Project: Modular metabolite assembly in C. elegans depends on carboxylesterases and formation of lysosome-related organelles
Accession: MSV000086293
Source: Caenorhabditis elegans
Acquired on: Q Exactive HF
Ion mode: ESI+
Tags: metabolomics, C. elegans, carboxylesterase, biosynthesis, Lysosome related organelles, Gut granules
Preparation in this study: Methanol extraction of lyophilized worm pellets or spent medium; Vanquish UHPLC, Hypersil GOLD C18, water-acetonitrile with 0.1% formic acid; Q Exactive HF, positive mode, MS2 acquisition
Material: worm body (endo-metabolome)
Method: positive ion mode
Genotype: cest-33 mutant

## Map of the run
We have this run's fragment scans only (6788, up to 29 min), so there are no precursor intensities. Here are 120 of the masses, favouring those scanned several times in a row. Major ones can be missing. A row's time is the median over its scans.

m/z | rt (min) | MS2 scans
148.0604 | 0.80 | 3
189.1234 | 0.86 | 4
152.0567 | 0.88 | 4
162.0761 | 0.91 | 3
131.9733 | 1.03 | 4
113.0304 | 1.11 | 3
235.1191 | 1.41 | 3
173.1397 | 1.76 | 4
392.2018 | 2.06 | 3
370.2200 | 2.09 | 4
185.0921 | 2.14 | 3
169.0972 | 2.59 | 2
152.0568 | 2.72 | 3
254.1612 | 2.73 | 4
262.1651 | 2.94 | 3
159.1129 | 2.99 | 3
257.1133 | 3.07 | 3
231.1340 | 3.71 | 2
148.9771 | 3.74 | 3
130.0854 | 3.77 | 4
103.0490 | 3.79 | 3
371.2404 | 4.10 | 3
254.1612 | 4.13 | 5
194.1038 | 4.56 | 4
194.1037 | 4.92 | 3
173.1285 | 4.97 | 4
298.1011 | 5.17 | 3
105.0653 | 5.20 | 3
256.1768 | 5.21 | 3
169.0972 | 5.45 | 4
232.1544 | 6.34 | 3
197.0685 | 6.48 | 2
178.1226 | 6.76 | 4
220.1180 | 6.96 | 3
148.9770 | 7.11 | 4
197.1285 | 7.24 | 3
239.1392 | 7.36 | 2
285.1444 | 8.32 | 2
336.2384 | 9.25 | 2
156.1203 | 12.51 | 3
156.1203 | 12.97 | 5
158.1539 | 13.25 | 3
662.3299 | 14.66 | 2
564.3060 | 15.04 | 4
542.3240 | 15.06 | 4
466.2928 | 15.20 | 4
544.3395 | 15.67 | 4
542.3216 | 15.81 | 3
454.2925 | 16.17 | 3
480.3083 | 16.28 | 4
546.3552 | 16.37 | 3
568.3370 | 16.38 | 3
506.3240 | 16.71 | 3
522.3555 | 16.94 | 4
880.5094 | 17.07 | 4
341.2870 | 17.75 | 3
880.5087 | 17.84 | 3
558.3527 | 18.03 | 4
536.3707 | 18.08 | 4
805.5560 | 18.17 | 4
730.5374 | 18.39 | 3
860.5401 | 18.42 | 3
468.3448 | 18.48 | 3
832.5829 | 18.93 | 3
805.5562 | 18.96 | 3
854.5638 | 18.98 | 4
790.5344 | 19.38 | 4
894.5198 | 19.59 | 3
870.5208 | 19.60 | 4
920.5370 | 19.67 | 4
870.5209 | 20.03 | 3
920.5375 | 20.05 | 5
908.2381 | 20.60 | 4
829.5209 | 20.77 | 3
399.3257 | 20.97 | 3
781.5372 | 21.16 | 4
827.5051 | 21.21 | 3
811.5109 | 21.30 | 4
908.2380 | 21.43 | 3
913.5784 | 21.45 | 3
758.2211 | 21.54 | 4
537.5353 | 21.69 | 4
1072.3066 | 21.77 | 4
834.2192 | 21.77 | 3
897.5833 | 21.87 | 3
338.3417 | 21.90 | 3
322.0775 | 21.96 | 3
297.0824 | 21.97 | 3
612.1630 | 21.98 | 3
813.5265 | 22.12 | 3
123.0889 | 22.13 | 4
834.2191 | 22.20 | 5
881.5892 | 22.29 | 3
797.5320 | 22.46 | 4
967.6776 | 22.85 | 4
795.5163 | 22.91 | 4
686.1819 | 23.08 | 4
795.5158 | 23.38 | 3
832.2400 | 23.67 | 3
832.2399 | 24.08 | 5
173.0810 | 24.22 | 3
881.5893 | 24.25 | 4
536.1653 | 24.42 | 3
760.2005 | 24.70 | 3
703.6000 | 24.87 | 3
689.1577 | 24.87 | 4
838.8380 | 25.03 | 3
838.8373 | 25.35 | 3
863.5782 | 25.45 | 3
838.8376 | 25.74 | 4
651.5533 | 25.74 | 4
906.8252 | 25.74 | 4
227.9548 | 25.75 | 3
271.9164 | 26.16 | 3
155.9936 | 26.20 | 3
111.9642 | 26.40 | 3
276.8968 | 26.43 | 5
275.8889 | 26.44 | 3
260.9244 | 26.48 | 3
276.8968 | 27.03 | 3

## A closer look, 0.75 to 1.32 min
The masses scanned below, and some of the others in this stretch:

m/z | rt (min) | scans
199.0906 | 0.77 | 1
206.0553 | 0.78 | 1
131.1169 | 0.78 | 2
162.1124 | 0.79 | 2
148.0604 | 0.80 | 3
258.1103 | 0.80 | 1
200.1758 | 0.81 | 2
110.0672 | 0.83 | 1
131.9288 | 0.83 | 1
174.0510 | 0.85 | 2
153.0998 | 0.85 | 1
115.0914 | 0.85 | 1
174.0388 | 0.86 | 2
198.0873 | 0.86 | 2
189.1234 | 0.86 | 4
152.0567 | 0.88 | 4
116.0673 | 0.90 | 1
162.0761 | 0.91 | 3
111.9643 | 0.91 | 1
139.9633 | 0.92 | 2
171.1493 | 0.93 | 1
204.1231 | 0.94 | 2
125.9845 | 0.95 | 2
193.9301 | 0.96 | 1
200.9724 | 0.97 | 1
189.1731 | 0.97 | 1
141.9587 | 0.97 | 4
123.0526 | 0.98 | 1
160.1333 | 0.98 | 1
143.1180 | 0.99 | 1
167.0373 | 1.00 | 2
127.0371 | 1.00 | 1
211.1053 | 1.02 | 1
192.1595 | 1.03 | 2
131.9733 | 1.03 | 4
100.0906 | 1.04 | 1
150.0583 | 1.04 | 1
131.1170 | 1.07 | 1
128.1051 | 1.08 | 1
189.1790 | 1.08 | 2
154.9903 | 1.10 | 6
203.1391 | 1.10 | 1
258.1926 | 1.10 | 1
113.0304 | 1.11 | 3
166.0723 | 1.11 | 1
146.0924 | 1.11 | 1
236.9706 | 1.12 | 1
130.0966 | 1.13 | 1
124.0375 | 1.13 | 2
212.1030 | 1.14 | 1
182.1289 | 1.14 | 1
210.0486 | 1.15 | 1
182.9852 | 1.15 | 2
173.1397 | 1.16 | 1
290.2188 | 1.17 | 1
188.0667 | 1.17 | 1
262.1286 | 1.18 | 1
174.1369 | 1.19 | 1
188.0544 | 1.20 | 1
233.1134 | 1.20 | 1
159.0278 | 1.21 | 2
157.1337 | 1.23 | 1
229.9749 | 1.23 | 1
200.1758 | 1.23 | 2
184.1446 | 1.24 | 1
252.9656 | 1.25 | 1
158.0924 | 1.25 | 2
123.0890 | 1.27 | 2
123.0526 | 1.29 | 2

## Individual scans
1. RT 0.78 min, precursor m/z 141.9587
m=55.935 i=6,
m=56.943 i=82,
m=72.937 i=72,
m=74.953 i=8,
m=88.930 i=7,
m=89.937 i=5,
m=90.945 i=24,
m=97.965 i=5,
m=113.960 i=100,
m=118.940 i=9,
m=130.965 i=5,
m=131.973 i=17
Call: Reads as inorganic or metal-containing ion.

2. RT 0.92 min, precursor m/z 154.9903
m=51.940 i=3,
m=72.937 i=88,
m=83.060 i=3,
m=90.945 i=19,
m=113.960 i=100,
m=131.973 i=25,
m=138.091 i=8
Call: Reads as inorganic or metal-containing ion.

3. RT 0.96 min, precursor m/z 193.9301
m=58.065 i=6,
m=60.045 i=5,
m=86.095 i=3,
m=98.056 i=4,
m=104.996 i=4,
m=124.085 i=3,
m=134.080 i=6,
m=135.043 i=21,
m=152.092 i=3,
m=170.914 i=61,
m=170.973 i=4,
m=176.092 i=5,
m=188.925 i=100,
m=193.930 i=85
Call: Reads as inorganic or metal-containing ion.

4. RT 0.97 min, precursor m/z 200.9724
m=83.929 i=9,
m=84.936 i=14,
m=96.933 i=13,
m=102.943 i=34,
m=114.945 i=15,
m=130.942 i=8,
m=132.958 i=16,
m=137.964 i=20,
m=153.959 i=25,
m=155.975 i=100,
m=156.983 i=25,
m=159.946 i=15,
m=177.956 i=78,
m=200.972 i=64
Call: Reads as inorganic or metal-containing ion.

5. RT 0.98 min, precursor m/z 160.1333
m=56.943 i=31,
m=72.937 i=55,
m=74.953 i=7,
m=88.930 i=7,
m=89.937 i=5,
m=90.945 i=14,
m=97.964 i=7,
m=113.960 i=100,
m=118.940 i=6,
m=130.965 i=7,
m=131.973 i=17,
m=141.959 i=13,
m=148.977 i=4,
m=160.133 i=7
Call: Ion formula probably C8H18NO2+. Some main peaks are unassigned, so the spectrum may be mixed.

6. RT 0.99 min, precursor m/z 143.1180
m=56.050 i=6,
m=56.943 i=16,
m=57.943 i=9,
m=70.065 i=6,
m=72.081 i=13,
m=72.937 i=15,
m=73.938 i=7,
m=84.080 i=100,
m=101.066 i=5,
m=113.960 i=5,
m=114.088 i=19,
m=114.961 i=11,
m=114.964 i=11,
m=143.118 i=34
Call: Ion formula probably C7H15N2O+. The call may need more than this one scan.

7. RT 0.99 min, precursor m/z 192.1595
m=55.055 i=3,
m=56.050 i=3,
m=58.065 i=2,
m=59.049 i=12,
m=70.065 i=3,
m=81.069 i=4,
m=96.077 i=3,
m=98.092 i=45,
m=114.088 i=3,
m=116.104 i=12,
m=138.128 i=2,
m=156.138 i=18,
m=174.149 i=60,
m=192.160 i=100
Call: Precursor loses H2O to 174.149, 2 H2O to 156.138. Ion formula probably C9H22NO3+. The call may need more than this one scan.

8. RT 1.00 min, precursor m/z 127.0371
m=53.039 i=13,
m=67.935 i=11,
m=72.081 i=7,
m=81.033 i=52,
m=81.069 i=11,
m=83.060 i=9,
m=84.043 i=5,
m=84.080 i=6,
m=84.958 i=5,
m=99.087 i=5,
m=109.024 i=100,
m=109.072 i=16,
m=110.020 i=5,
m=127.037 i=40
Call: By mass alone: 81.033 C5H5O+. No formula scored well. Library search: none.

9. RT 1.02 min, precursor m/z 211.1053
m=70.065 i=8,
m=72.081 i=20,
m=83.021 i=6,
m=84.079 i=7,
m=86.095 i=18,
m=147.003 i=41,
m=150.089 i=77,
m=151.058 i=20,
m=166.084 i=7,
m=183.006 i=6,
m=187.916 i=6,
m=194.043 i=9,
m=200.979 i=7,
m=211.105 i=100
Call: The ion is C8H16N2NaO3+. This ion alone may not settle the call.

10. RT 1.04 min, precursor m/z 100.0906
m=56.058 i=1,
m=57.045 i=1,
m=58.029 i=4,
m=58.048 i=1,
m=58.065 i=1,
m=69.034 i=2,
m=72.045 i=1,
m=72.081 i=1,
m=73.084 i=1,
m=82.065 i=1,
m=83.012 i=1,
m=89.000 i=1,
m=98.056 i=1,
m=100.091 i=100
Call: No formula scored well. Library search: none.

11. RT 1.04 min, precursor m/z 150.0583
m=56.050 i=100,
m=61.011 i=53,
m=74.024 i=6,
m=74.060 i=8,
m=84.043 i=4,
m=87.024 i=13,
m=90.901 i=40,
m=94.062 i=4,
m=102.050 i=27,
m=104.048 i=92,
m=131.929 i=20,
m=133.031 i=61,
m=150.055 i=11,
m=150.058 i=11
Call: [M+H]+ of C5H11NO2S: Methionine, CSCCC(N)C(=O)O. Class: Carboxylic acids and derivatives.
Chance of each structure for C5H11NO2S [M+H]+:
Methionine, CSCCC(N)C(=O)O 0.91
other 0.09

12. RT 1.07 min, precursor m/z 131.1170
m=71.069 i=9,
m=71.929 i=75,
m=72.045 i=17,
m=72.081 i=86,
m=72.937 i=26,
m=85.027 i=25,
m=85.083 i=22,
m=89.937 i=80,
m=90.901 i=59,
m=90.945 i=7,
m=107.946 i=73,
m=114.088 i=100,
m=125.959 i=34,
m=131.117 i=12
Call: Ion C6H15N2O+, likely [M+H]+ of C6H14N2O; structure open. Some main peaks are unassigned, so the spectrum may be mixed.

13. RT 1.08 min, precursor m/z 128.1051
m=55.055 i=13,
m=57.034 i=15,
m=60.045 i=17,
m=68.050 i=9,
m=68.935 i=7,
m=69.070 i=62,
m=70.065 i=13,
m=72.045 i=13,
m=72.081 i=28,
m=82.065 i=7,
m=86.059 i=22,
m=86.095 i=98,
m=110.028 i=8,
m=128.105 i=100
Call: By mass alone: 82.065 C5H8N+. No formula scored well. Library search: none.

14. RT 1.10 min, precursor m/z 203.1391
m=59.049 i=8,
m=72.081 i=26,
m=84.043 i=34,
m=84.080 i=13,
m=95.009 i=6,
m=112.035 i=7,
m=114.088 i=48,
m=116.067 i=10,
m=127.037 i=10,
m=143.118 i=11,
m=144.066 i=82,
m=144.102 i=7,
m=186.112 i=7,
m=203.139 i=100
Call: Precursor loses C3H9N to 144.066, C2H4O2 to 143.118. Ion C9H19N2O3+, likely [M+H]+ of C9H18N2O3; structure open.

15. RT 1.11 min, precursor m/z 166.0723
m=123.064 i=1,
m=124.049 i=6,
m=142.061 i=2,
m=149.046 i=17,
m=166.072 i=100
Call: Precursor loses NH3 to 149.046. Ion C6H8N5O+, likely [M+H]+ of C6H7N5O; structure open.

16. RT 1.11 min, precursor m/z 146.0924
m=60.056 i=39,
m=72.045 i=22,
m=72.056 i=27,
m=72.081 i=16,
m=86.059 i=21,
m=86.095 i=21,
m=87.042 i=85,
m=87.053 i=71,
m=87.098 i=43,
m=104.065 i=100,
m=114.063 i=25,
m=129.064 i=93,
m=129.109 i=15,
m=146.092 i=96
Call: Precursor loses NH3 to 129.064. Ion C5H12N3O2+, likely [M+H]+ of C5H11N3O2; structure open. A better scan would help confirm this.
Chance of each structure for C5H11N3O2 [M+H]+:
4-guanidinobutanoic acid, NC(N)=NCCCC(=O)O 0.19
4-(hydrazinylmethylideneamino)butanoic acid, NN=CNCCCC(=O)O 0.07
other 0.74

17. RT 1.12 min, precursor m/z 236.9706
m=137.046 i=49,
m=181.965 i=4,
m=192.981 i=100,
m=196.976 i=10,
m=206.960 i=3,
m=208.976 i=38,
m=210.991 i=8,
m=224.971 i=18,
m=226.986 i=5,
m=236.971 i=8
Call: Reads as inorganic or metal-containing ion.

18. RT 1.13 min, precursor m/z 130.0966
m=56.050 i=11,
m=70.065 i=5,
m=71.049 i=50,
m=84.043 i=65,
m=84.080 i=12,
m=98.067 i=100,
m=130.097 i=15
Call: Ion C5H12N3O+, likely [M+H]+ of C5H11N3O; structure open.
Chance of each structure for C5H11N3O [M+H]+:
N-amino-N'-(1-methoxyethenyl)-N-methylmethanimidamide, C=C(N=CN(C)N)OC 0.05
4-guanidinobutanal, N=C(N)NCCCC=O 0.04
4-(2-methoxyethyl)-2,3-dihydro-1H-triazole, COCCC1=CNNN1 0.03
other 0.88

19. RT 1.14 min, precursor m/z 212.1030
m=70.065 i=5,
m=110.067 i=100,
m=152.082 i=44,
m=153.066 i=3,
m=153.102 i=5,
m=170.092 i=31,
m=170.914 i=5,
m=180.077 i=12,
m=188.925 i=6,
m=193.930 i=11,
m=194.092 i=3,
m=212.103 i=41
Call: Precursor loses CH4O to 180.077, C2H2O to 170.092, C2H4O2 to 152.082. Ion formula probably C9H14N3O3+. The call may need more than this one scan.

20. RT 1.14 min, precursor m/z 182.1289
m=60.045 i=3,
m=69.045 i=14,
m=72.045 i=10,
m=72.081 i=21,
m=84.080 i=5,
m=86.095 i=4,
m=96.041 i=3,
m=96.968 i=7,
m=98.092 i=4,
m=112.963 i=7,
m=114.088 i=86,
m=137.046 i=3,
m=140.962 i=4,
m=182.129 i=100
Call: Assigned ions: 72.081 C4H10N+, 69.045 C3H5N2+. Ion formula probably C9H16N3O+.

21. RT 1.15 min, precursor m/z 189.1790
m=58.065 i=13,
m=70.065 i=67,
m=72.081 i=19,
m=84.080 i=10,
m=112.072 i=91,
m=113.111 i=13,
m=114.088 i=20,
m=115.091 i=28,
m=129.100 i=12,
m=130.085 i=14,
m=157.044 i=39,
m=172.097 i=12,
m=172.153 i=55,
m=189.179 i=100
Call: The ion is C9H22N3O+. The selected precursor is its M+1 isotope peak.

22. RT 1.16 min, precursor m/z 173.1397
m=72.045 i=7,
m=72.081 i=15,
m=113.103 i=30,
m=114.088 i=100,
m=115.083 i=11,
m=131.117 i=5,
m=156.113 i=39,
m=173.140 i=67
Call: Precursor loses NH3 to 156.113. Ion formula probably C7H17N4O+. The call may need more than this one scan. Some main peaks are unassigned, so the spectrum may be mixed.

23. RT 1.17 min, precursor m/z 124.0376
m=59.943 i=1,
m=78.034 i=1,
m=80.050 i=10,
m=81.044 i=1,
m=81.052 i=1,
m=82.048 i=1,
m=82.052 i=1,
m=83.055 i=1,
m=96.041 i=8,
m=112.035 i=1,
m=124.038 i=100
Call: Precursor loses CO to 96.041. No formula scored well. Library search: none.

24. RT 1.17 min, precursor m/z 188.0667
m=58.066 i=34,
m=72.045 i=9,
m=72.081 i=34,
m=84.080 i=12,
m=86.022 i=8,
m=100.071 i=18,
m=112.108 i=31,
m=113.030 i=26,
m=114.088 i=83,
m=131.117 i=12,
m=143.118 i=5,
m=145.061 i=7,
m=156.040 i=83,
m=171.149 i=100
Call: Precursor loses CH4O to 156.040. Ion formula probably C6H10N3O4+. The call may need more than this one scan.

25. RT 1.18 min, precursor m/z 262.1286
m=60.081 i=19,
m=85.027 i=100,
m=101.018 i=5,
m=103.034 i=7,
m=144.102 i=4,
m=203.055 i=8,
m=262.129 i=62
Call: Fragments: 85.027 C4H5O2+, 60.081 C3H10N+. acylcarnitine; CAR 4:1;O2; C11H19NO6; [M+H]+.

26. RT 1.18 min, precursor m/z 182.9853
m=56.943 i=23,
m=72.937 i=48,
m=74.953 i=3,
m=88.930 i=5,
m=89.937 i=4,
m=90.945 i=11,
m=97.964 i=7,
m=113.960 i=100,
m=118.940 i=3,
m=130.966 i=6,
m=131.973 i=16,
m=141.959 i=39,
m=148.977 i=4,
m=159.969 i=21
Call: Reads as inorganic or metal-containing ion.

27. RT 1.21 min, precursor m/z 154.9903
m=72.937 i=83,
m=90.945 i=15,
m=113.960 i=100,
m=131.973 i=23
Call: Reads as inorganic or metal-containing ion.

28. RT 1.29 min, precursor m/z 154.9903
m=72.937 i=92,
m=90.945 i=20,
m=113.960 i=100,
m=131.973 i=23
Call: Reads as inorganic or metal-containing ion.

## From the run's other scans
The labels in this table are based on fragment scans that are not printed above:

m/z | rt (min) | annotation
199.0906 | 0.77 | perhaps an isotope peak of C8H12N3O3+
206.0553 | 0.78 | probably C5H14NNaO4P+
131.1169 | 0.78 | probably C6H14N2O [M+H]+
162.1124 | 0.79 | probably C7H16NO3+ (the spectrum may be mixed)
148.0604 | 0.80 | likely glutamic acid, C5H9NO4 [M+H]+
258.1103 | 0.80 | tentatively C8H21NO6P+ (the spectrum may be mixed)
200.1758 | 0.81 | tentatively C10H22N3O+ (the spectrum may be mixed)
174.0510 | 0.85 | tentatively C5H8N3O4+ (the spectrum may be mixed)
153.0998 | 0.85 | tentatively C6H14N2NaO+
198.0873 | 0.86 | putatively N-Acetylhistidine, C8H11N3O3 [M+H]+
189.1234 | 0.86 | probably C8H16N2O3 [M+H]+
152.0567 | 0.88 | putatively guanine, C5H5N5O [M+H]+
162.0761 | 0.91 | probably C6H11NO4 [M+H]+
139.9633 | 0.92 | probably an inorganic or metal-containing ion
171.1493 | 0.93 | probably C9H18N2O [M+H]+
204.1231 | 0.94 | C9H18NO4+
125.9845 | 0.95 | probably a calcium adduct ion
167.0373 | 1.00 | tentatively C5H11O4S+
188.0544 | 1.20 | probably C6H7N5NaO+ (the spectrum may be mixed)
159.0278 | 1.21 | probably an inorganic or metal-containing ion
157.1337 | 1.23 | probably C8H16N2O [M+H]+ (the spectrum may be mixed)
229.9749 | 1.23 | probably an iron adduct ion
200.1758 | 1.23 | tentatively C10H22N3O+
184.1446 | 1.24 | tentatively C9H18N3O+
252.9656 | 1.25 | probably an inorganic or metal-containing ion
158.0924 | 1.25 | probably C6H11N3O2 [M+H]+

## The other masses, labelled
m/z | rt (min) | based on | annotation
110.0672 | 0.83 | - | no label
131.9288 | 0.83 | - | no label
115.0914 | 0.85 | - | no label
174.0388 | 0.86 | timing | probably [M+Na]+ of the molecule that gives 152.0567 (putatively guanine)
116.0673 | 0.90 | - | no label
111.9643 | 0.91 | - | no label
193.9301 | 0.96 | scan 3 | probably an inorganic or metal-containing ion
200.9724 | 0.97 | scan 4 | probably an inorganic or metal-containing ion
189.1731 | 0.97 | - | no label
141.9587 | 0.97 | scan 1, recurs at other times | probably an inorganic or metal-containing ion (perhaps background, or a peak's tail)
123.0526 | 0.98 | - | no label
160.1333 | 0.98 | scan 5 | tentatively C8H18NO2+ (the spectrum may be mixed)
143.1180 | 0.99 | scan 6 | tentatively C7H15N2O+
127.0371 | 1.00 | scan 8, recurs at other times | no label (perhaps background, or a peak's tail)
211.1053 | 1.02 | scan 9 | probably C8H16N2NaO3+
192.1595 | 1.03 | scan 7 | tentatively C9H22NO3+
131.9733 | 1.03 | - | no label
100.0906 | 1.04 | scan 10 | no label
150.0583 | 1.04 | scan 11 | Methionine, C5H11NO2S [M+H]+
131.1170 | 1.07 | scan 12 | probably C6H14N2O [M+H]+ (the spectrum may be mixed)
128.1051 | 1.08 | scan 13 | no label
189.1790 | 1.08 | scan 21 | perhaps an isotope peak of C9H22N3O+
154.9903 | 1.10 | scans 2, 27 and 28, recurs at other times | probably an inorganic or metal-containing ion (perhaps background, or a peak's tail)
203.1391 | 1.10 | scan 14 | probably C9H18N2O3 [M+H]+
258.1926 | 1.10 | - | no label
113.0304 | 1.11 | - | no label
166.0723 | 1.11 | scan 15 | probably C6H7N5O [M+H]+
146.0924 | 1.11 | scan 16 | probably C5H11N3O2 [M+H]+
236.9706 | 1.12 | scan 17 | probably an inorganic or metal-containing ion
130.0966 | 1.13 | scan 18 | probably C5H11N3O [M+H]+
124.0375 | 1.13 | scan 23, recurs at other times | no label (perhaps background, or a peak's tail)
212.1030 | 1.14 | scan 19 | tentatively C9H14N3O3+
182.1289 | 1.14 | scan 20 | tentatively C9H16N3O+
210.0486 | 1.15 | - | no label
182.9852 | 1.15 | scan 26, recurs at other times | probably an inorganic or metal-containing ion (perhaps background, or a peak's tail)
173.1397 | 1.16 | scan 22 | tentatively C7H17N4O+ (the spectrum may be mixed)
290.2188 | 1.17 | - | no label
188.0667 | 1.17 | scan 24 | tentatively C6H10N3O4+
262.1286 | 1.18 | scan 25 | CAR 4:1;O2, C11H19NO6 [M+H]+
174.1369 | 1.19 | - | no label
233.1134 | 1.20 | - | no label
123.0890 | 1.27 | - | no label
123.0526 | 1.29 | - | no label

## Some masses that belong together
- At 0.88 min, 2 masses probably come from one molecule, putatively guanine (C5H5N5O): 152.0567 [M+H]+ and 174.0388 [M+Na]+.